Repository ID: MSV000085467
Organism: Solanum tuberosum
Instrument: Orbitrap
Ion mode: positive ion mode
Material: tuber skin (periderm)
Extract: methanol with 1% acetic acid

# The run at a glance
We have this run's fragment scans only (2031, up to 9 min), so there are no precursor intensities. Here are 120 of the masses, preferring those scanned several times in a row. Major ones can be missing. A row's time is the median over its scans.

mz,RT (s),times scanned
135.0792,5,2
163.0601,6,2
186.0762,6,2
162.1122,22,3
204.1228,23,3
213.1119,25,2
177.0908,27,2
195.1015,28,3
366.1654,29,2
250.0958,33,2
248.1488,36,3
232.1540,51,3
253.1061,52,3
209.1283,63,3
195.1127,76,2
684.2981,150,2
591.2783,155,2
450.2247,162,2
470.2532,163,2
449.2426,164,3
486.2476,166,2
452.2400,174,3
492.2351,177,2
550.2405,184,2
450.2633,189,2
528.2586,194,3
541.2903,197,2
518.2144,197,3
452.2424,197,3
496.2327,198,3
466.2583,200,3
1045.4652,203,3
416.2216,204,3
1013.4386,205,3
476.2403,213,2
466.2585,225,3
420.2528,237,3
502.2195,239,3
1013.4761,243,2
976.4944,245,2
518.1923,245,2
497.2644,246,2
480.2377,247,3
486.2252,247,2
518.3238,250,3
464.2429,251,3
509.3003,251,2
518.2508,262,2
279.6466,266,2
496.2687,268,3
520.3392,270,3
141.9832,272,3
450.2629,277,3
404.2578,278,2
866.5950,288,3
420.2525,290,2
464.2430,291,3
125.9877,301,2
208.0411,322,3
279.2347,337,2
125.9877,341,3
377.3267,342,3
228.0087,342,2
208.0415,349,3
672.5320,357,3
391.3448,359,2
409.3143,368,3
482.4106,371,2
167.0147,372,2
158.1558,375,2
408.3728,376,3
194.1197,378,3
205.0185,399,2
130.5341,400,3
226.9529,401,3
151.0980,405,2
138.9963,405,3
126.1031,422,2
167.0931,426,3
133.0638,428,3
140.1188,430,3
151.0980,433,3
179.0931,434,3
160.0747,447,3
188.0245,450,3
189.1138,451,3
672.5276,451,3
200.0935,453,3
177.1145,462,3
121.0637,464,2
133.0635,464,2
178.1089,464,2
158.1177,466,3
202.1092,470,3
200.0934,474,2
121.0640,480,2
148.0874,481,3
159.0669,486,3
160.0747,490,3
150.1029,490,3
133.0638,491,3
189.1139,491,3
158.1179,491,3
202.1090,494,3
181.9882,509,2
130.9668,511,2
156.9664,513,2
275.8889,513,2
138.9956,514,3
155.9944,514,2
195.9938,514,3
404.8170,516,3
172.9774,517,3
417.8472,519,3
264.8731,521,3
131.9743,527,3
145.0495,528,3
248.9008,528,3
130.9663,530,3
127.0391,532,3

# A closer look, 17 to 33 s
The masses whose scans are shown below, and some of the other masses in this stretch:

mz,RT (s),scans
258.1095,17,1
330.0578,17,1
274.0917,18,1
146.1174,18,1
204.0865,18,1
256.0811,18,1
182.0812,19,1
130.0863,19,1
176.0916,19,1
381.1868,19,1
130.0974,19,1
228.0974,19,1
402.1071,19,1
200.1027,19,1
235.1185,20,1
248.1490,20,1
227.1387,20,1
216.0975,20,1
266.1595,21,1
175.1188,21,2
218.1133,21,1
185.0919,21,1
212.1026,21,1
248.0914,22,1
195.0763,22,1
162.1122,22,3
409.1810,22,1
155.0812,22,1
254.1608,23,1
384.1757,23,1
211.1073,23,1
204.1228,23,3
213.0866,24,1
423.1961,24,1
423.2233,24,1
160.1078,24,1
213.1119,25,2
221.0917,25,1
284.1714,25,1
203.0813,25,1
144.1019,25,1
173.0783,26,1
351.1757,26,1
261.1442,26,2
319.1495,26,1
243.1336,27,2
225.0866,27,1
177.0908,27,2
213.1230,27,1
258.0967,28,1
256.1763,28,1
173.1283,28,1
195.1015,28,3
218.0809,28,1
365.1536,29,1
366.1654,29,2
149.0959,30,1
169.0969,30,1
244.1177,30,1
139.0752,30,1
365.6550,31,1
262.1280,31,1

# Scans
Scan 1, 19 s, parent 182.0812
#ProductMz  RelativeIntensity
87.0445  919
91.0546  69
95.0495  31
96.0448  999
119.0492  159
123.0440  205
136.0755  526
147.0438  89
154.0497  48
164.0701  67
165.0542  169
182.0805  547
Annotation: The ion is C9H12NO3+. Confidence 1.00.
Structure candidates for C9H11NO3 [M+H]+, most likely first:
4-(4-oxo-1-pyridinyl)butanoic acid, O=C(O)CCCn1ccc(=O)cc1 6%
4-(2-oxo-1-pyridinyl)butanoic acid, O=C(O)CCCn1ccccc1=O 4%
O=C([O-])CCC[n+]1cccc(O)c1 (in silico) 4%
other 86%
Assigned peaks:
87.0445 = C4H7O2+ (C5H5NO lost)
91.0546 = C7H7+ (C2H5NO3 lost)
96.0448 = C5H6NO+ (C4H6O2 lost)
119.0492 = C8H7O+ (CH5NO2 lost)
123.0440 = C7H7O2+ (C2H5NO lost)
136.0755 = C8H10NO+ (CH2O2 lost)
147.0438 = C9H7O2+ (H2O + NH3 lost)
154.0497 = C7H8NO3+ (C2H4 lost)
164.0701 = C9H10NO2+ (H2O lost)
165.0542 = C9H9O3+ (NH3 lost)
182.0805 = precursor

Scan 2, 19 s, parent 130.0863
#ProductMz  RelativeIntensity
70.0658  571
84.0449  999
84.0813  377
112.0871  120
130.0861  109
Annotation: The ion is C6H12NO2+. Confidence 0.99.
Assigned peaks:
70.0658 = C4H8N+ (C2H4O2 lost)
84.0449 = C4H6NO+ (C2H6O lost)
84.0813 = C5H10N+ (CH2O2 lost)
130.0861 = precursor

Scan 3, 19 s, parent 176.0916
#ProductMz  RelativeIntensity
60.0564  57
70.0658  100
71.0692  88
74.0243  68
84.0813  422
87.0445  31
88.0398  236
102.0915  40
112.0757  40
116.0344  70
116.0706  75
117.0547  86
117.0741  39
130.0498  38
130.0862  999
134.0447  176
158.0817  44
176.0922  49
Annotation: C7H14NO4+; most likely C7H13NO4 as [M+H]+. No structure assigned. Confidence 0.98. Class: Carboxylic acids and derivatives.
Structure candidates for C7H13NO4 [M+H]+, most likely first:
2-(carboxymethylamino)pentanoic acid, CCCC(NCC(=O)O)C(=O)O 4%
2-[[(1R)-1-carboxyethyl]amino]butanoic acid, CCC(NC(C)C(=O)O)C(=O)O 4%
2-(propylamino)butanedioic acid, CCCNC(CC(=O)O)C(=O)O 3%
other 89%
Assigned peaks:
70.0658 = C4H8N+
74.0243 = C2H4NO2+
84.0813 = C5H10N+ (C2H4O4 lost)
88.0398 = C3H6NO2+ (C4H8O2 lost)
102.0915 = C5H12NO+ (C2H2O3 lost)
112.0757 = C6H10NO+ (CH2O2 + H2O lost)
116.0344 = C4H6NO3+ (C3H8O lost)
116.0706 = C5H10NO2+ (C2H4O2 lost)
117.0547 = C5H9O3+ (C2H5NO lost)
130.0862 = C6H12NO2+ (CH2O2 lost)
134.0447 = C4H8NO4+ (C3H6 lost)
158.0817 = C7H12NO3+ (H2O lost)
176.0922 = precursor

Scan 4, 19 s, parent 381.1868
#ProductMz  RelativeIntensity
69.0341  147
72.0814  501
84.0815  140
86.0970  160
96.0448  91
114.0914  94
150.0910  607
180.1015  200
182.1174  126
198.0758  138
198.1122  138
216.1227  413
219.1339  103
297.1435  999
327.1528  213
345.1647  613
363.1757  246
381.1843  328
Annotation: C15H29N2O9+; most likely C15H28N2O9 as [M+H]+. No structure assigned. Confidence 0.93.
Assigned peaks:
69.0341 = C4H5O+
72.0814 = C4H10N+
84.0815 = C5H10N+
86.0970 = C5H12N+
96.0448 = C5H6NO+
114.0914 = C6H12NO+
150.0910 = C9H12NO+
180.1015 = C10H14NO2+
182.1174 = C10H16NO2+
198.0758 = C9H12NO4+
198.1122 = C10H16NO3+
216.1227 = C10H18NO4+
219.1339 = C9H19N2O4+
363.1757 = C15H27N2O8+ (H2O lost)
381.1843 = precursor

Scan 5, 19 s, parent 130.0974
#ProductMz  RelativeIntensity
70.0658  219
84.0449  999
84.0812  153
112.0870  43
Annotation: The ion is C5H12N3O+. Possibly formed in the source. Confidence 0.98.
Assigned peaks:
70.0658 = C4H8N+ (CH4N2O lost)
84.0449 = C4H6NO+ (CH6N2 lost)
112.0870 = C5H10N3+ (H2O lost)

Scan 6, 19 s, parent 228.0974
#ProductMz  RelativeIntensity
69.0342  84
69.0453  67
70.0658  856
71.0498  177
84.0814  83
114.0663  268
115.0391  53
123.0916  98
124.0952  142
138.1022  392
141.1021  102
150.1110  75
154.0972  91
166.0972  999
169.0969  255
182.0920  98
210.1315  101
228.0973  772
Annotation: C9H14N3O4+; most likely C9H13N3O4 as [M+H]+. No structure assigned. Confidence 0.74.
Assigned peaks:
69.0342 = C4H5O+
69.0453 = C3H5N2+
70.0658 = C4H8N+
71.0498 = C4H7O+
84.0814 = C5H10N+
114.0663 = C4H8N3O+
115.0391 = C5H7O3+
123.0916 = C7H11N2+
138.1022 = C7H12N3+ (C2H2O4 lost)
141.1021 = C7H13N2O+ (C2HNO3 lost)
154.0972 = C7H12N3O+ (C2H2O3 lost)
166.0972 = C8H12N3O+ (CH2O3 lost)
169.0969 = C8H13N2O2+ (CHNO2 lost)
182.0920 = C8H12N3O2+ (CH2O2 lost)
228.0973 = precursor

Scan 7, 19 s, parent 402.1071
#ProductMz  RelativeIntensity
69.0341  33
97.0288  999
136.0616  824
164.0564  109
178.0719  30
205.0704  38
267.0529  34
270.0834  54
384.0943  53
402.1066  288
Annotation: C15H13FN9O4+ fits the precursor's mass; [M+H]+ of C15H12FN9O4. Structure not assigned.
Assigned peaks:
97.0288 = C5H5O2+
164.0564 = C6H6N5O+
402.1066 = precursor

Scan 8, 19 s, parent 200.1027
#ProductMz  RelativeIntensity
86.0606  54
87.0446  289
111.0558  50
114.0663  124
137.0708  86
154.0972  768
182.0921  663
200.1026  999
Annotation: C8H14N3O3+; most likely C8H13N3O3 as [M+H]+. No structure assigned. Confidence 0.97.
Structure candidates for C8H13N3O3 [M+H]+, most likely first:
4-(2-imino-3-methyl-5-oxoimidazolidin-1-yl)butanoic acid, CN1CC(=O)N(CCCC(=O)O)C1=N 20%
CN1CC(=O)NC1=NCCCC(=O)O (in silico) 3%
other 77%
Assigned peaks:
86.0606 = C4H8NO+
87.0446 = C4H7O2+
111.0558 = C5H7N2O+ (C3H7NO2 lost)
114.0663 = C4H8N3O+ (C4H6O2 lost)
137.0708 = C7H9N2O+ (CH5NO2 lost)
154.0972 = C7H12N3O+ (CH2O2 lost)
182.0921 = C8H12N3O2+ (H2O lost)
200.1026 = precursor

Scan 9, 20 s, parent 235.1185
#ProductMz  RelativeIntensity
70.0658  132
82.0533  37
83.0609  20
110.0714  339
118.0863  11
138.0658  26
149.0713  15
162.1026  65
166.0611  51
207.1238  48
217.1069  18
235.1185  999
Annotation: The ion is C11H15N4O2+. Confidence 1.00. Class: Carboxylic acids and derivatives.
Assigned peaks:
70.0658 = C4H8N+
83.0609 = C4H7N2+
110.0714 = C5H8N3+
138.0658 = C6H8N3O+ (C5H7NO lost)
149.0713 = C8H9N2O+ (C3H6N2O lost)
162.1026 = C9H12N3+ (C2H3NO2 lost)
166.0611 = C7H8N3O2+ (C4H7N lost)
207.1238 = C10H15N4O+ (CO lost)
235.1185 = precursor

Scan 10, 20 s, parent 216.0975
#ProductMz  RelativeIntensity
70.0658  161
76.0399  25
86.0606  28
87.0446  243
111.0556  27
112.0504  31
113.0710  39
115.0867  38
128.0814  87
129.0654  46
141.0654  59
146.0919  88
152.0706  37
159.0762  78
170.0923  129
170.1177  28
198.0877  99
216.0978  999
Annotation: C8H14N3O4+; most likely C8H13N3O4 as [M+H]+. No structure assigned. Confidence 0.82.
Assigned peaks:
70.0658 = C4H8N+
76.0399 = C2H6NO2+
86.0606 = C4H8NO+
87.0446 = C4H7O2+
111.0556 = C5H7N2O+
112.0504 = C4H6N3O+
113.0710 = C5H9N2O+
115.0867 = C5H11N2O+
128.0814 = C5H10N3O+ (C3H4O3 lost)
129.0654 = C5H9N2O2+ (C3H5NO2 lost)
141.0654 = C6H9N2O2+ (C2H5NO2 lost)
146.0919 = C5H12N3O2+ (C3H2O2 lost)
159.0762 = C6H11N2O3+ (C2H3NO lost)
170.0923 = C7H12N3O2+ (CH2O2 lost)
198.0877 = C8H12N3O3+ (H2O lost)
216.0978 = precursor

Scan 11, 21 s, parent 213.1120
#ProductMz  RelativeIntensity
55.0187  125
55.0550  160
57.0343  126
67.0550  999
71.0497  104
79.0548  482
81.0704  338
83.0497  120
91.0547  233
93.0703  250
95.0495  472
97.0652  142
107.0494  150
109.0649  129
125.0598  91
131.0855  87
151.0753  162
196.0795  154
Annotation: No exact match. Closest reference: Jasmonic acid, CCC=CCC1C(=O)CCC1CC(=O)O ([M+H]+ 211.1329), shifted by +1.9793 (+O -CH2). That gives C11H16O4 ([M+H]+). The link is tentative.
Assigned peaks:
55.0187 = C3H3O+
55.0550 = C4H7+
57.0343 = C3H5O+
67.0550 = C5H7+
71.0497 = C4H7O+
79.0548 = C6H7+
81.0704 = C6H9+
83.0497 = C5H7O+
91.0547 = C7H7+
93.0703 = C7H9+
95.0495 = C6H7O+
97.0652 = C6H9O+
107.0494 = C7H7O+
109.0649 = C7H9O+
125.0598 = C7H9O2+ (C4H8O2 lost)
131.0855 = C10H11+

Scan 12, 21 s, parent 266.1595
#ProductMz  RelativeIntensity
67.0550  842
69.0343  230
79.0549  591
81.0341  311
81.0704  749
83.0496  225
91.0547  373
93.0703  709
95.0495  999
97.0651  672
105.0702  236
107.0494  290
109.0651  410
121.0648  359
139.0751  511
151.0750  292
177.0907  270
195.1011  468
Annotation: C11H24NO6+; most likely C11H20O6 as [M+NH4]+. No structure assigned. Confidence 0.96.
Assigned peaks:
67.0550 = C5H7+
69.0343 = C4H5O+
79.0549 = C6H7+
81.0341 = C5H5O+
81.0704 = C6H9+
83.0496 = C5H7O+
91.0547 = C7H7+
93.0703 = C7H9+
95.0495 = C6H7O+
97.0651 = C6H9O+
105.0702 = C8H9+
107.0494 = C7H7O+
109.0651 = C7H9O+
121.0648 = C8H9O+
139.0751 = C8H11O2+
151.0750 = C9H11O2+
177.0907 = C11H13O2+
195.1011 = C11H15O3+

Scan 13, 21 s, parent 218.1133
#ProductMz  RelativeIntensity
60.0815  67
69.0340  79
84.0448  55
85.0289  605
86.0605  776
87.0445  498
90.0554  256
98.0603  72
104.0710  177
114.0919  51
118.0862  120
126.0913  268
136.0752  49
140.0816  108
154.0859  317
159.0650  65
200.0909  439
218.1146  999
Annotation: C8H16N3O4+; most likely C8H15N3O4 as [M+H]+. No structure assigned. Confidence 0.83.
Assigned peaks:
60.0815 = C3H10N+
69.0340 = C4H5O+
84.0448 = C4H6NO+
85.0289 = C4H5O2+
86.0605 = C4H8NO+
87.0445 = C4H7O2+
90.0554 = C3H8NO2+
98.0603 = C5H8NO+
104.0710 = C4H10NO2+
114.0919 = C6H12NO+
118.0862 = C5H12NO2+
126.0913 = C7H12NO+ (CH4N2O3 lost)
140.0816 = C6H10N3O+ (C2H6O3 lost)
159.0650 = C7H11O4+ (CH5N3 lost)
218.1146 = precursor

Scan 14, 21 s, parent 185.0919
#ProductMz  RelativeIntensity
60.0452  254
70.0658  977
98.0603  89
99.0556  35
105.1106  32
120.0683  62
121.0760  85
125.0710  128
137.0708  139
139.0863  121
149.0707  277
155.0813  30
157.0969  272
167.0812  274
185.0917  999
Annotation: C8H13N2O3+; most likely C8H12N2O3 as [M+H]+. No structure assigned. Confidence 0.75.
Structure candidates for C8H12N2O3 [M+H]+, most likely first:
O=C1NC(CO)C(=O)N2CCCC12 32%
3-[3-(hydroxymethyl)pyrazin-2-yl]propane-1,2-diol, OCc1nccnc1CC(O)CO 3%
other 65%
Assigned peaks:
60.0452 = C2H6NO+
70.0658 = C4H8N+
98.0603 = C5H8NO+ (C3H5NO2 lost)
121.0760 = C7H9N2+ (CH2O2 + H2O lost)
125.0710 = C6H9N2O+ (C2H4O2 lost)
137.0708 = C7H9N2O+ (CH4O2 lost)
139.0863 = C7H11N2O+ (CH2O2 lost)
149.0707 = C8H9N2O+ (2 H2O lost)
157.0969 = C7H13N2O2+ (CO lost)
167.0812 = C8H11N2O2+ (H2O lost)
185.0917 = precursor

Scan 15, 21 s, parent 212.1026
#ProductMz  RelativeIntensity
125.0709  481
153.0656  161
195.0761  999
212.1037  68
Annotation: C9H14N3O3+; most likely C9H13N3O3 as [M+H]+. No structure assigned. Confidence 0.96. Class: Carboxylic acids and derivatives.
Structure candidates for C9H13N3O3 [M+H]+, most likely first:
NC(=O)CC1NC(=O)C2CCCN2C1=O (in silico) 12%
other 88%
Assigned peaks:
125.0709 = C6H9N2O+ (C3H5NO2 lost)
153.0656 = C7H9N2O2+ (C2H5NO lost)
195.0761 = C9H11N2O3+ (NH3 lost)
212.1037 = precursor

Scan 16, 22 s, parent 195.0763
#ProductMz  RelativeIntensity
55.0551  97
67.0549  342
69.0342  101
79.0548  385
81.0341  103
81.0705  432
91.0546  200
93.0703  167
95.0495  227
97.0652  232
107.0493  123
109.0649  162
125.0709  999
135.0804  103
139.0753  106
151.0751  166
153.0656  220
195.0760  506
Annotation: Elutes with scan 15, and the two masses fit one molecule, C9H13N3O3, as [M+H]+ there and [M+H-NH3]+ here. So this ion is probably C9H11N2O3+.
Assigned peaks:
55.0551 = C4H7+
67.0549 = C5H7+
69.0342 = C4H5O+
79.0548 = C6H7+
81.0341 = C5H5O+
81.0705 = C6H9+
91.0546 = C7H7+
93.0703 = C7H9+
95.0495 = C6H7O+
97.0652 = C6H9O+ (C3H2N2O2 lost)
107.0493 = C7H7O+ (C2H4N2O2 lost)
109.0649 = C7H9O+ (C2H2N2O2 lost)
125.0709 = C6H9N2O+ (C3H2O2 lost)
139.0753 = C8H11O2+ (CN2O lost)
153.0656 = C7H9N2O2+ (C2H2O lost)
195.0760 = precursor

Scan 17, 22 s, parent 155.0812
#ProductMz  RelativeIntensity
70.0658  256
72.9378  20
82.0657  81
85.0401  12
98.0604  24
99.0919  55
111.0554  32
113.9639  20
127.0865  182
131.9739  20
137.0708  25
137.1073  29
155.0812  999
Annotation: Likely Cyclo-prolylglycine, O=C1NCC(=O)N2CCCC12 or a close isomer (C7H10N2O2, [M+H]+). Confidence 0.90.
Assigned peaks:
70.0658 = C4H8N+ (C3H3NO2 lost)
82.0657 = C5H8N+ (C2H3NO2 lost)
85.0401 = C3H5N2O+ (C4H6O lost)
98.0604 = C5H8NO+ (C2H3NO lost)
99.0919 = C5H11N2+ (C2O2 lost)
111.0554 = C5H7N2O+ (C2H4O lost)
127.0865 = C6H11N2O+ (CO lost)
137.0708 = C7H9N2O+ (H2O lost)
155.0812 = precursor

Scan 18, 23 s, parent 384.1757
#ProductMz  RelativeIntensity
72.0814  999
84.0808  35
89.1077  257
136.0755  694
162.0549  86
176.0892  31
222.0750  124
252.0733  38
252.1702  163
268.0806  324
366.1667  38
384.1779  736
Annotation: Tentative composition C17H26N3O7+. Another ion of the same compound would help confirm this. Confidence 0.76.
Assigned peaks:
72.0814 = C4H10N+
89.1077 = C4H13N2+
136.0755 = C8H10NO+
162.0549 = C9H8NO2+
252.1702 = C13H22N3O2+
384.1779 = precursor

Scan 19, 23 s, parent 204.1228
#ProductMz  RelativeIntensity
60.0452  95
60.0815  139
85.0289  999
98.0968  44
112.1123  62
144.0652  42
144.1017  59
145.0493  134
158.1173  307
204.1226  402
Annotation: The ion is C9H18NO4+. Confidence 1.00.
Assigned peaks:
60.0452 = C2H6NO+
60.0815 = C3H10N+
85.0289 = C4H5O2+
98.0968 = C6H12N+
112.1123 = C7H14N+ (C2H4O4 lost)
144.0652 = C6H10NO3+ (C3H8O lost)
144.1017 = C7H14NO2+ (C2H4O2 lost)
145.0493 = C6H9O4+ (C3H9N lost)
158.1173 = C8H16NO2+ (CH2O2 lost)
204.1226 = precursor

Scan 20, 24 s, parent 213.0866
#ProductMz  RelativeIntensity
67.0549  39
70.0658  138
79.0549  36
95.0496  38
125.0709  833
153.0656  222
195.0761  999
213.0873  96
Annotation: Tentatively O=C(O)CC1NC(=O)C2CCCN2C1=O or a related isomer (C9H12N2O4, [M+H]+). Confidence 0.57.
Assigned peaks:
70.0658 = C4H8N+
125.0709 = C6H9N2O+ (C3H4O3 lost)
153.0656 = C7H9N2O2+ (C2H4O2 lost)
195.0761 = C9H11N2O3+ (H2O lost)
213.0873 = precursor

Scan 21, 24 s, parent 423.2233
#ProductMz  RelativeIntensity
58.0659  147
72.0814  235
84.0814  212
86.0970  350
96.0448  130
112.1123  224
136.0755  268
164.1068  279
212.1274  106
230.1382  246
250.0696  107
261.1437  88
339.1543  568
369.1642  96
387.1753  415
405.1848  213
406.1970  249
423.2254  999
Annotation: Tentative composition C20H31N4O6+. Confidence 0.56.
Structure candidates for C20H30N4O6 [M+H]+, most likely first:
TMC-52B, NCCCNCCCCNC(=O)C(Cc1ccc(O)cc1)NC(=O)C1OC1C(=O)O 7%
NCCCCN(CCCN)C(=O)C(Cc1ccc(O)cc1)NC(=O)C1OC1C(=O)O 6%
TMC-52A, NCCCCNCCCNC(=O)C(Cc1ccc(O)cc1)NC(=O)C1OC1C(=O)O 4%
other 83%
Assigned peaks:
58.0659 = C3H8N+
72.0814 = C4H10N+
84.0814 = C5H10N+
86.0970 = C5H12N+
96.0448 = C5H6NO+
112.1123 = C7H14N+
136.0755 = C8H10NO+
164.1068 = C10H14NO+
212.1274 = C9H16N4O2+•
250.0696 = C10H10N4O4+•
406.1970 = C20H28N3O6+ (NH3 lost)
423.2254 = precursor

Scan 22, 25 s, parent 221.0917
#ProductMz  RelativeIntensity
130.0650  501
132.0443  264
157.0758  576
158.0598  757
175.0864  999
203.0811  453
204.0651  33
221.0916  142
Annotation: Tentatively Oxindolylalanine, NC(CC1C(=O)Nc2ccccc21)C(=O)O (C11H12N2O3, [M+H]+). Confidence 0.64.
Structure candidates for C11H12N2O3 [M+H]+, most likely first:
Oxindolylalanine, NC(CC1C(=O)Nc2ccccc21)C(=O)O 64%
O=C(O)C1CC2c3ccccc3NOC2N1 4%
2-(3-amino-2-oxo-3,4-dihydro-1H-quinolin-4-yl)acetic acid, NC1C(=O)Nc2ccccc2C1CC(=O)O 4%
O=C(O)C1CC2(O)c3ccccc3NC2N1 3%
other 25%
Assigned peaks:
130.0650 = C9H8N+ (C2H5NO3 lost)
132.0443 = C8H6NO+ (C3H7NO2 lost)
157.0758 = C10H9N2+ (CH2O2 + H2O lost)
158.0598 = C10H8NO+ (CH5NO2 lost)
175.0864 = C10H11N2O+ (CH2O2 lost)
203.0811 = C11H11N2O2+ (H2O lost)
221.0916 = precursor

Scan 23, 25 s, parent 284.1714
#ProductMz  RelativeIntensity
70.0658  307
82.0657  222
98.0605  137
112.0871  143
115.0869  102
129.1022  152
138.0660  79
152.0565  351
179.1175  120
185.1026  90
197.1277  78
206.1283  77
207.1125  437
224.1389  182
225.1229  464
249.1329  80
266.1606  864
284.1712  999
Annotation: C12H22N5O3+; most likely C12H21N5O3 as [M+H]+. No structure assigned. Confidence 0.85.
Assigned peaks:
70.0658 = C4H8N+
82.0657 = C5H8N+
98.0605 = C5H8NO+
112.0871 = C5H10N3+
115.0869 = C5H11N2O+
129.1022 = C6H13N2O+
138.0660 = C6H8N3O+
152.0565 = C5H6N5O+
179.1175 = C10H15N2O+
206.1283 = C11H16N3O+ (CH6N2O2 lost)
207.1125 = C11H15N2O2+ (CH7N3O lost)
225.1229 = C9H15N5O2+•
284.1712 = precursor

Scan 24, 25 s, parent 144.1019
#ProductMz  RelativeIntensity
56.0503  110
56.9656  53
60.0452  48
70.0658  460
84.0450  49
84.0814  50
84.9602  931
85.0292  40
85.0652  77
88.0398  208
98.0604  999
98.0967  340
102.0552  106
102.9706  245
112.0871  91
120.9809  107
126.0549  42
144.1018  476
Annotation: Tentative composition C7H14NO2+. Confidence 0.83.
Assigned peaks:
56.0503 = C3H6N+ (C4H8O2 lost)
60.0452 = C2H6NO+ (C5H8O lost)
70.0658 = C4H8N+ (C3H6O2 lost)
84.0450 = C4H6NO+ (C3H8O lost)
84.0814 = C5H10N+ (C2H4O2 lost)
85.0292 = C4H5O2+ (C3H9N lost)
85.0652 = C5H9O+ (C2H5NO lost)
88.0398 = C3H6NO2+ (C4H8 lost)
98.0604 = C5H8NO+ (C2H6O lost)
98.0967 = C6H12N+ (CH2O2 lost)
102.0552 = C4H8NO2+ (C3H6 lost)
144.1018 = precursor

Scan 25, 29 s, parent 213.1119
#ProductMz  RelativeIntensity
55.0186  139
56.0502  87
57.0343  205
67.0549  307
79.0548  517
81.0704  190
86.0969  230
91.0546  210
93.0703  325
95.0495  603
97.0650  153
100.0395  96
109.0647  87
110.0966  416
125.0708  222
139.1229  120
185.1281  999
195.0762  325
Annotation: Comes out with scan 12, and together they fit one molecule, C11H20O6, as [M+NH4]+ there and [M+H-2H2O]+ here. Without that clue: Precursor loses C5H8O4 to 81.0704, C6H10O4 to 67.0549. Low-mass fragments fit 139.1229 C8H15N2+, 110.0966 C7H12N+, 97.0650 C6H9O+, 95.0495 C6H7O+, 93.0703 C7H9+, 91.0546 C7H7+, 81.0704 C6H9+, 79.0548 C6H7+, 67.0549 C5H7+, 57.0343 C3H5O+, 56.0502 C3H6N+, 55.0186 C3H3O+.

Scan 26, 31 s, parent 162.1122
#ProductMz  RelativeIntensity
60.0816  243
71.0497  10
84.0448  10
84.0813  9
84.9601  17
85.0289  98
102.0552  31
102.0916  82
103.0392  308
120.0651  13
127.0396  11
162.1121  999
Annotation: The ion is C7H16NO3+. Confidence 1.00.
Assigned peaks:
60.0816 = C3H10N+
85.0289 = C4H5O2+
102.0552 = C4H8NO2+ (C3H8O lost)
102.0916 = C5H12NO+ (C2H4O2 lost)
103.0392 = C4H7O3+ (C3H9N lost)
120.0651 = C4H10NO3+ (C3H6 lost)
162.1121 = precursor

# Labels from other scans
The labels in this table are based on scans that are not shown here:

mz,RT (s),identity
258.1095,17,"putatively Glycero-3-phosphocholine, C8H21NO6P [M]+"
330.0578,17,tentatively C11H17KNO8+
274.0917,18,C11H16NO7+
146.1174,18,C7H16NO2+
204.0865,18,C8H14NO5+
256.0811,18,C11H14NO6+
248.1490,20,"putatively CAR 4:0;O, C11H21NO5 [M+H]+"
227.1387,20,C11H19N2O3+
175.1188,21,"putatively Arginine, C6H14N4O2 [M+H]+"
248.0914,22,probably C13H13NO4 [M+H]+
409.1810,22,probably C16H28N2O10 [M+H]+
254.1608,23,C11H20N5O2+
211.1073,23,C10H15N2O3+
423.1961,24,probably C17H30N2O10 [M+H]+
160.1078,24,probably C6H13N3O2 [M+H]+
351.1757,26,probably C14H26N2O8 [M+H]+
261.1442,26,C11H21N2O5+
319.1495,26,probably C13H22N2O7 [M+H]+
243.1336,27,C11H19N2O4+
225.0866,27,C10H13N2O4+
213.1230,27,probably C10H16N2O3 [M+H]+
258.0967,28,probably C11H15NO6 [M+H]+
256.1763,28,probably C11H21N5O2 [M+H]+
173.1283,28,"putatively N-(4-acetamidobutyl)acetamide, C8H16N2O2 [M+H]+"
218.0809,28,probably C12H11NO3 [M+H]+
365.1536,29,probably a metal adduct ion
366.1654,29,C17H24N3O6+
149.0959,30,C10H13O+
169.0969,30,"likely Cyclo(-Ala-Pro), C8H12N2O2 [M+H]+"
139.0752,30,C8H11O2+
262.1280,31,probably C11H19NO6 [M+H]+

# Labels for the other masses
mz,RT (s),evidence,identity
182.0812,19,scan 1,C9H12NO3+
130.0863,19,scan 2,C6H12NO2+
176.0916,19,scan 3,probably C7H13NO4 [M+H]+
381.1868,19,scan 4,probably C15H28N2O9 [M+H]+
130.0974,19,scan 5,C5H12N3O+
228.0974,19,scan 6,probably C9H13N3O4 [M+H]+
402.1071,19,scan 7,probably C15H12FN9O4 [M+H]+
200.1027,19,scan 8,probably C8H13N3O3 [M+H]+
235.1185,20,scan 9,C11H15N4O2+
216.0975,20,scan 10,probably C8H13N3O4 [M+H]+
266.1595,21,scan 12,probably C11H20O6 [M+NH4]+
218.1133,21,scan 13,probably C8H15N3O4 [M+H]+
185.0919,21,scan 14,probably C8H12N2O3 [M+H]+
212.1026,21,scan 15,probably C9H13N3O3 [M+H]+
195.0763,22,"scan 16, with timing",probably [M+H-H2O]+ of the molecule that gives 213.0866 (tentatively O=C(O)CC1NC(=O)C2CCCN2C1=O or an isomer)
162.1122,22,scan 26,C7H16NO3+
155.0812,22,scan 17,"likely Cyclo-prolylglycine or an isomer, C7H10N2O2 [M+H]+"
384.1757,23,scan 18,tentatively C17H26N3O7+
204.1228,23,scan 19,C9H18NO4+
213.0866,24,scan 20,"tentatively O=C(O)CC1NC(=O)C2CCCN2C1=O or an isomer, C9H12N2O4 [M+H]+"
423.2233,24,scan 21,tentatively C20H31N4O6+
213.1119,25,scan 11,probably C11H16O4 [M+H]+
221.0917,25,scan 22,"tentatively Oxindolylalanine, C11H12N2O3 [M+H]+"
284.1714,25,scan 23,probably C12H21N5O3 [M+H]+
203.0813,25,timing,probably [M+H-H2O]+ of the molecule that gives 221.0917 (tentatively Oxindolylalanine)
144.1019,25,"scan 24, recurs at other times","tentatively C7H14NO2+ (perhaps background, or a peak's tail)"
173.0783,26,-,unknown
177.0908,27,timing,probably [M+H-2H2O]+ of the molecule that gives 213.1119 (C11H16O4)
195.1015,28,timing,probably [M+H-H2O]+ of the molecule that gives 213.1119 (C11H16O4)
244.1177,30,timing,probably [M+H-H2O]+ of the molecule that gives 262.1280 (C11H19NO6)
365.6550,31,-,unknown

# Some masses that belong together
- At 24 s, 2 masses probably come from one molecule, tentatively O=C(O)CC1NC(=O)C2CCCN2C1=O or an isomer (C9H12N2O4): 213.0866 [M+H]+ and 195.0763 [M+H-H2O]+.
- At 25 s, 3 masses probably come from one molecule, C11H16O4: 213.1119 [M+H]+, 195.1015 [M+H-H2O]+ and 177.0908 [M+H-2H2O]+.
- At 25 s, 2 masses probably come from one molecule, tentatively Oxindolylalanine (C11H12N2O3): 221.0917 [M+H]+ and 203.0813 [M+H-H2O]+.
- At 31 s, 2 masses probably come from one molecule, C11H19NO6: 262.1280 [M+H]+ and 244.1177 [M+H-H2O]+.